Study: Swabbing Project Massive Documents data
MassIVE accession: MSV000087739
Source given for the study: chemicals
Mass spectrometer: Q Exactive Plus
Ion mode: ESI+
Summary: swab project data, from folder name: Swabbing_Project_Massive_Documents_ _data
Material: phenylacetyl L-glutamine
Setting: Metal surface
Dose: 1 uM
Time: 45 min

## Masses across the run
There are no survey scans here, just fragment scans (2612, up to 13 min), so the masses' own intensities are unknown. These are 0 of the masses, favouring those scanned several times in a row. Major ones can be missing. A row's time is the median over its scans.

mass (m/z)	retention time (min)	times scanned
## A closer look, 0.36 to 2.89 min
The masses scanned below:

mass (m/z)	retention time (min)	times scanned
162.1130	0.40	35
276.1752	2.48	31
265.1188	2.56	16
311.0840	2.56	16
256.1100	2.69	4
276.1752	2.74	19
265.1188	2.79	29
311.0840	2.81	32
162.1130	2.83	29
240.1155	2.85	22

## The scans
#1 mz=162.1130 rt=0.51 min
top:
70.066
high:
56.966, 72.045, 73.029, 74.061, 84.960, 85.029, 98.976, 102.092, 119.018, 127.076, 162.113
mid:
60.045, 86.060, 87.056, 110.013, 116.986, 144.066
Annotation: The ion is C7H16NO3+. (p = 0.99).
Peaks:
m/z 60.045 C2H6NO+
m/z 70.066 C4H8N+
m/z 72.045 C3H6NO+
m/z 73.029 C3H5O2+
m/z 74.061 C3H8NO+
m/z 85.029 C4H5O2+
m/z 86.060 C4H8NO+
m/z 102.092 C5H12NO+
m/z 127.076 C7H11O2+
m/z 162.113 precursor

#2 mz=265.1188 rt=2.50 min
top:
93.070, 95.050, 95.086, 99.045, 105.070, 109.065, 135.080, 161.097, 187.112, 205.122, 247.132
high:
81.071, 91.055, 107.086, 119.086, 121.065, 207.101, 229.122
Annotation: The ion is C13H17N2O4+. (p = 0.98). Likely class: Carboxylic acids and derivatives. A better scan would help confirm this.
Peaks:
m/z 81.071 C6H9+
m/z 91.055 C7H7+
m/z 93.070 C7H9+
m/z 95.050 C6H7O+
m/z 95.086 C7H11+
m/z 99.045 C5H7O2+
m/z 105.070 C8H9+
m/z 107.086 C8H11+
m/z 109.065 C7H9O+
m/z 119.086 C9H11+
m/z 121.065 C8H9O+
m/z 135.080 C9H11O+
m/z 161.097 C11H13O+
m/z 207.101 C12H15O3+

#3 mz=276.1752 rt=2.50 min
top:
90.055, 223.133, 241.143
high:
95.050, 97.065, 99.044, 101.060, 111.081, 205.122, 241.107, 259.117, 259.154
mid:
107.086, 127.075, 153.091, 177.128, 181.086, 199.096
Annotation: Fragments with one fitting formula: 90.055 C3H8NO2+. Formula: undetermined. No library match.

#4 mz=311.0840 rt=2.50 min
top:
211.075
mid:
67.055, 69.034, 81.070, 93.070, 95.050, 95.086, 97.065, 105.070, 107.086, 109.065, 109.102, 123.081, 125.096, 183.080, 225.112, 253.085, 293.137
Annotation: Best ion formula, uncertain: C12H15N4O4S+. A better scan would help confirm this. (p = 0.63).
Peaks:
m/z 67.055 C5H7+
m/z 69.034 C4H5O+
m/z 81.070 C6H9+
m/z 93.070 C7H9+
m/z 95.050 C6H7O+
m/z 95.086 C7H11+
m/z 97.065 C6H9O+
m/z 105.070 C8H9+
m/z 107.086 C8H11+
m/z 109.065 C7H9O+
m/z 109.102 C8H13+
m/z 123.081 C8H11O+
m/z 125.096 C8H13O+
m/z 183.080 C11H9N3+•
m/z 225.112 C10H15N3O3+•

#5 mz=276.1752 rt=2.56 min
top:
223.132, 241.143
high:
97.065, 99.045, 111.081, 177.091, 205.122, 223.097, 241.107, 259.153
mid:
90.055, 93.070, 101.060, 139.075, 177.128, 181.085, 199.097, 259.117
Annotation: Best ion formula, uncertain: C20H22N+. This spectrum alone may not be enough to confirm it. Much of the strong signal is not assigned to this ion.

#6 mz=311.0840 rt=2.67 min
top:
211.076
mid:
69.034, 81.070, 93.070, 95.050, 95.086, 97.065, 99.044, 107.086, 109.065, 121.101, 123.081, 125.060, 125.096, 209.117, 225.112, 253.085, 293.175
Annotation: Ranked ion formulas (unconfirmed): C18H16O3P+, score 0.54. If right, neutral C18H15O3P, [M+H]+. If C18H16O3P+: fragments: 107.086 C8H11+, 93.070 C7H9+, 81.070 C6H9+. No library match.

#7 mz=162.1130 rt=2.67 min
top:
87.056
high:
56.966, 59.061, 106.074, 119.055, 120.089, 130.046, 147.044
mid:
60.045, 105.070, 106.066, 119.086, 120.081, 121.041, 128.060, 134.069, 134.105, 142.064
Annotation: Best ion formula, uncertain: C7H16NO3+. A better scan would help confirm this. Much of the strong signal is not assigned to this ion.

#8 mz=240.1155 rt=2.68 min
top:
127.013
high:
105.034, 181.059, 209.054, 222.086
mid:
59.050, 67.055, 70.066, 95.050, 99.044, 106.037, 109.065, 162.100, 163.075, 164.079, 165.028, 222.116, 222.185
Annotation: Fragments with one fitting formula: 70.066 C4H8N+, 67.055 C5H7+, 59.050 C3H7O+. Formula: undetermined. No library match.

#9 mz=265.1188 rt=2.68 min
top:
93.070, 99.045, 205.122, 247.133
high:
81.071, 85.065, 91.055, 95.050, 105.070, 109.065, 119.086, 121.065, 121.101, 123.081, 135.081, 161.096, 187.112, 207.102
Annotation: [M+H]+ of C13H16N2O4, probably Phenylacetylglutamine, NC(=O)CCC(NC(=O)Cc1ccccc1)C(=O)O. (p = 0.73). Likely class: Carboxylic acids and derivatives. A better scan would help confirm this.
Structure candidates for C13H16N2O4 [M+H]+, most likely first:
Phenylacetylglutamine, NC(=O)CCC(NC(=O)Cc1ccccc1)C(=O)O: 0.73
none of these: 0.27
Peaks:
m/z 81.071 C6H9+
m/z 85.065 C5H9O+
m/z 91.055 C7H7+ benzyl/tropylium
m/z 93.070 C7H9+
m/z 95.050 C6H7O+
m/z 99.045 C5H7O2+
m/z 105.070 C8H9+
m/z 109.065 C7H9O+
m/z 119.086 C9H11+
m/z 121.065 C8H9O+
m/z 121.101 C9H13+
m/z 123.081 C8H11O+
m/z 135.081 C9H11O+
m/z 161.096 C11H13O+
m/z 207.102 C12H15O3+

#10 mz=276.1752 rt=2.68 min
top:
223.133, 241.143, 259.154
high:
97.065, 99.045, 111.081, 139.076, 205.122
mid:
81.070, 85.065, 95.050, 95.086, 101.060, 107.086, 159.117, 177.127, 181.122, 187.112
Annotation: Best ion formula, uncertain: C20H22N+. This spectrum alone may not be enough to confirm it. Much of the strong signal is not assigned to this ion.

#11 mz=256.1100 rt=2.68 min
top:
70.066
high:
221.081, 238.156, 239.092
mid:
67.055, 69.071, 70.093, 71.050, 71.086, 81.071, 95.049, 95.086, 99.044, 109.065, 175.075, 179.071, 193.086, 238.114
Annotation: Fragments with one fitting formula: 95.086 C7H11+, 81.071 C6H9+, 71.086 C5H11+, 71.050 C4H7O+, 70.066 C4H8N+, 69.071 C5H9+, 67.055 C5H7+. Possible markers: 70.066 (proline immonium). Formula: undetermined. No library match.

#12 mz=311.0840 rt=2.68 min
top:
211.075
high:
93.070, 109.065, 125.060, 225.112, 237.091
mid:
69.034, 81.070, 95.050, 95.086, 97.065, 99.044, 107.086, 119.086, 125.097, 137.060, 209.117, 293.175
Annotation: Ranked ion formulas (unconfirmed): C18H16O3P+, score 0.57; C19H16ClO2+, score 0.17. If right, neutral C18H15O3P, [M+H]+. If C18H16O3P+: peaks explained: 119.086 C9H11+, 107.086 C8H11+, 93.070 C7H9+, 81.070 C6H9+. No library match.

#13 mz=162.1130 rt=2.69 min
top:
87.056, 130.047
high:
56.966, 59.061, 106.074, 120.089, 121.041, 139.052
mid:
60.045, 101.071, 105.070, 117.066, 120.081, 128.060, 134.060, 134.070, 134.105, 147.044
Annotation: Best ion formula, uncertain: C7H16NO3+. Much of the strong signal is not assigned to this ion.

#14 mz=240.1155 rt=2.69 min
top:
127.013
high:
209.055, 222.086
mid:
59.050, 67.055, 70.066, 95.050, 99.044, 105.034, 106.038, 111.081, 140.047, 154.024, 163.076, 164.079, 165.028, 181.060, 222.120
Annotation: Fragments with one fitting formula: 70.066 C4H8N+, 67.055 C5H7+, 59.050 C3H7O+. Formula: undetermined. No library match.

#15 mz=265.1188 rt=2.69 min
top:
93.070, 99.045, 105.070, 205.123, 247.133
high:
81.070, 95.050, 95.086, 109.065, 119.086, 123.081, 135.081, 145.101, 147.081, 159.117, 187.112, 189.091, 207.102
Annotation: [M+H]+ of C13H16N2O4, probably Phenylacetylglutamine, NC(=O)CCC(NC(=O)Cc1ccccc1)C(=O)O. A better scan would help confirm this. (p = 0.75).
Structure candidates for C13H16N2O4 [M+H]+, most likely first:
Phenylacetylglutamine, NC(=O)CCC(NC(=O)Cc1ccccc1)C(=O)O: 0.75
none of these: 0.25
Peaks:
m/z 81.070 C6H9+
m/z 93.070 C7H9+
m/z 95.050 C6H7O+
m/z 95.086 C7H11+
m/z 99.045 C5H7O2+
m/z 105.070 C8H9+
m/z 109.065 C7H9O+
m/z 119.086 C9H11+
m/z 123.081 C8H11O+
m/z 135.081 C9H11O+
m/z 145.101 C11H13+
m/z 147.081 C10H11O+
m/z 159.117 C12H15+
m/z 189.091 C12H13O2+
m/z 207.102 C12H15O3+

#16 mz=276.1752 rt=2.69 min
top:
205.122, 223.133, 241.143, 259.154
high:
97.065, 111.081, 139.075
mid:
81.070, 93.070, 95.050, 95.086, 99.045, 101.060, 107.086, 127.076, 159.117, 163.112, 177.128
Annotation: Best ion formula, uncertain: C20H22N+. This spectrum alone may not be enough to confirm it. Much of the strong signal is not assigned to this ion.

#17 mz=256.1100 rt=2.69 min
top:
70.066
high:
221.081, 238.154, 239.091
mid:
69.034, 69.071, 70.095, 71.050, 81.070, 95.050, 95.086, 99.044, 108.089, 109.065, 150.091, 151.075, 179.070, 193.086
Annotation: Fragments with one fitting formula: 95.086 C7H11+, 95.050 C6H7O+, 81.070 C6H9+, 71.050 C4H7O+, 70.066 C4H8N+, 69.071 C5H9+, 69.034 C4H5O+. Possible markers: 70.066 (proline immonium). Formula: undetermined. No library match.

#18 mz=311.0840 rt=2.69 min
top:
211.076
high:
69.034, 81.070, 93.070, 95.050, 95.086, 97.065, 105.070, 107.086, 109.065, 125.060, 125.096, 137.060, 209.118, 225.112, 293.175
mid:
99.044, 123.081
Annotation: Fragments with one fitting formula: 107.086 C8H11+, 105.070 C8H9+, 95.086 C7H11+, 93.070 C7H9+, 81.070 C6H9+, 69.034 C4H5O+. Ranked ion formulas (unconfirmed): C19H16ClO2+, score 0.18. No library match.

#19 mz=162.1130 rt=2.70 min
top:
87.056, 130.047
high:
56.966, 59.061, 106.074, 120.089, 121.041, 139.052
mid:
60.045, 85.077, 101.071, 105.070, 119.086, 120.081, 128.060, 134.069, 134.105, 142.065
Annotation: Best ion formula, uncertain: C7H16NO3+. Much of the strong signal is not assigned to this ion.

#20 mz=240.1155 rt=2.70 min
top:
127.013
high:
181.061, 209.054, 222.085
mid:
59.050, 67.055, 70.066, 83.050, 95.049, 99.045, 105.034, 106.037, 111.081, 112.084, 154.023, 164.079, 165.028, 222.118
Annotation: Fragments with one fitting formula: 70.066 C4H8N+, 67.055 C5H7+, 59.050 C3H7O+. Formula: undetermined. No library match.

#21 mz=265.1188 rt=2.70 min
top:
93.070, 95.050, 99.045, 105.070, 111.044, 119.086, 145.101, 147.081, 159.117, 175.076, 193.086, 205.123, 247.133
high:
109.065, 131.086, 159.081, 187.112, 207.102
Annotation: [M+H]+ of C13H16N2O4, probably Phenylacetylglutamine, NC(=O)CCC(NC(=O)Cc1ccccc1)C(=O)O. (p = 0.72). Likely class: Carboxylic acids and derivatives. A better scan would help confirm this.
Structure candidates for C13H16N2O4 [M+H]+, most likely first:
Phenylacetylglutamine, NC(=O)CCC(NC(=O)Cc1ccccc1)C(=O)O: 0.72
none of these: 0.28
Peaks:
m/z 93.070 C7H9+
m/z 95.050 C6H7O+
m/z 99.045 C5H7O2+
m/z 105.070 C8H9+
m/z 109.065 C7H9O+
m/z 111.044 C6H7O2+
m/z 119.086 C9H11+
m/z 131.086 C10H11+
m/z 145.101 C11H13+
m/z 147.081 C10H11O+
m/z 159.081 C11H11O+
m/z 159.117 C12H15+
m/z 175.076 C11H11O2+
m/z 193.086 C11H13O3+
m/z 207.102 C12H15O3+

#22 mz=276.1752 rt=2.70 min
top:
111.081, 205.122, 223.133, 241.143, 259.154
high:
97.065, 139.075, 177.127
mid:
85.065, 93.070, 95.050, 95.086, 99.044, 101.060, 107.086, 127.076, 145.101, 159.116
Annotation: Best ion formula, uncertain: C20H22N+. This spectrum alone may not be enough to confirm it. Much of the strong signal is not assigned to this ion.

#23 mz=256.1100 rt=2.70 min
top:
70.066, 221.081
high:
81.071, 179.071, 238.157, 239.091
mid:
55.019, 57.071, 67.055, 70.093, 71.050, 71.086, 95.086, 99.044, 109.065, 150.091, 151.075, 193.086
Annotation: Reads as iron adduct ion (FeC10H25O2Na+). A better scan would help confirm this. (p = 0.79)

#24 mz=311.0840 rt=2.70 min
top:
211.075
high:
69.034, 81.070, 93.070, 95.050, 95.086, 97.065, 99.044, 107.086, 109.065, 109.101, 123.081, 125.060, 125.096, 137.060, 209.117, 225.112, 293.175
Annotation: Fragments with one fitting formula: 109.101 C8H13+, 107.086 C8H11+, 95.086 C7H11+, 93.070 C7H9+, 81.070 C6H9+, 69.034 C4H5O+. Formula: undetermined. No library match.

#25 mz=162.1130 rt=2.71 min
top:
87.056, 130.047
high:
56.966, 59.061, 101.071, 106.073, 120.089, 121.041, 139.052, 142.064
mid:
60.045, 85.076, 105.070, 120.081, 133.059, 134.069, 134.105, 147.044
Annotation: Best ion formula, uncertain: C7H16NO3+. Much of the strong signal is not assigned to this ion.

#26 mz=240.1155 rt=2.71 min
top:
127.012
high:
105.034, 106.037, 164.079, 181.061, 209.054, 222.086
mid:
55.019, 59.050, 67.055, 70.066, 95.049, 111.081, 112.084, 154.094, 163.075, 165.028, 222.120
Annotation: Fragments with one fitting formula: 70.066 C4H8N+, 67.055 C5H7+, 59.050 C3H7O+, 55.019 C3H3O+. Possible markers: 70.066 (proline immonium). Formula: undetermined. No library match.

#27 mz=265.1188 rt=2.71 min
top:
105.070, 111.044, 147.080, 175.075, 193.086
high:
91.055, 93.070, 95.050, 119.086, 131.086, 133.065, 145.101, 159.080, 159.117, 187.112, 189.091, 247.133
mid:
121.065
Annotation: [M+H]+ of C13H16N2O4, probably Phenylacetylglutamine, NC(=O)CCC(NC(=O)Cc1ccccc1)C(=O)O. A better scan would help confirm this. (p = 0.72).
Structure candidates for C13H16N2O4 [M+H]+, most likely first:
Phenylacetylglutamine, NC(=O)CCC(NC(=O)Cc1ccccc1)C(=O)O: 0.72
none of these: 0.28
Peaks:
m/z 91.055 C7H7+ benzyl/tropylium
m/z 93.070 C7H9+
m/z 95.050 C6H7O+
m/z 105.070 C8H9+
m/z 111.044 C6H7O2+
m/z 119.086 C9H11+
m/z 121.065 C8H9O+
m/z 131.086 C10H11+
m/z 133.065 C9H9O+
m/z 145.101 C11H13+
m/z 147.080 C10H11O+
m/z 159.080 C11H11O+
m/z 159.117 C12H15+
m/z 175.075 C11H11O2+
m/z 189.091 C12H13O2+
m/z 193.086 C11H13O3+

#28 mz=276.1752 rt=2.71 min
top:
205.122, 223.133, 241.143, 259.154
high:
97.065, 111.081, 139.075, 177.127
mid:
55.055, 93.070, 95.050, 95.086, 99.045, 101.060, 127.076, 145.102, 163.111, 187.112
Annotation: Best ion formula, uncertain: C20H22N+. This spectrum alone may not be enough to confirm it. Much of the strong signal is not assigned to this ion.

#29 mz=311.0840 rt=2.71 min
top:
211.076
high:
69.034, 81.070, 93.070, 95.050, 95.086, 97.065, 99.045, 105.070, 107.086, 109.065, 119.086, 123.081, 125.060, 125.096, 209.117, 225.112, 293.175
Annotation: Fragments with one fitting formula: 119.086 C9H11+, 107.086 C8H11+, 105.070 C8H9+, 95.086 C7H11+, 93.070 C7H9+, 81.070 C6H9+, 69.034 C4H5O+. Ranked ion formulas (unconfirmed): C19H16ClO2+, score 0.16. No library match.

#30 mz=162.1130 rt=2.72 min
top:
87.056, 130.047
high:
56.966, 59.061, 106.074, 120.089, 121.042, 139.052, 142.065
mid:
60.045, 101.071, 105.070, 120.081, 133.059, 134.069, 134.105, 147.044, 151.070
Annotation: Best ion formula, uncertain: C7H16NO3+. Much of the strong signal is not assigned to this ion.

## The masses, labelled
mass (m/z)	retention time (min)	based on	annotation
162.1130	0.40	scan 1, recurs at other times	C7H16NO3+ (perhaps background, or a peak's tail)
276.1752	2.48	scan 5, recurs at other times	tentatively C20H22N+ (the spectrum may be mixed) (perhaps background, or a peak's tail)
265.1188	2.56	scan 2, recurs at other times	probably C13H17N2O4+ (perhaps background, or a peak's tail)
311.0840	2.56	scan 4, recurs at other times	tentatively C12H15N4O4S+ (perhaps background, or a peak's tail)
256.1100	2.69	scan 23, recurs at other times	probably an iron adduct ion (perhaps background, or a peak's tail)
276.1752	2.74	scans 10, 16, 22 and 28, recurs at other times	tentatively C20H22N+ (the spectrum may be mixed) (perhaps background, or a peak's tail)
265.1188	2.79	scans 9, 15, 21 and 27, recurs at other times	likely Phenylacetylglutamine, C13H16N2O4 [M+H]+ (perhaps background, or a peak's tail)
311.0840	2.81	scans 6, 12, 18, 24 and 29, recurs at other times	not assigned (perhaps background, or a peak's tail)
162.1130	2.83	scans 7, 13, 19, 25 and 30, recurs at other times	tentatively C7H16NO3+ (the spectrum may be mixed) (perhaps background, or a peak's tail)
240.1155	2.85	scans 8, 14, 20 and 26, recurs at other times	not assigned (perhaps background, or a peak's tail)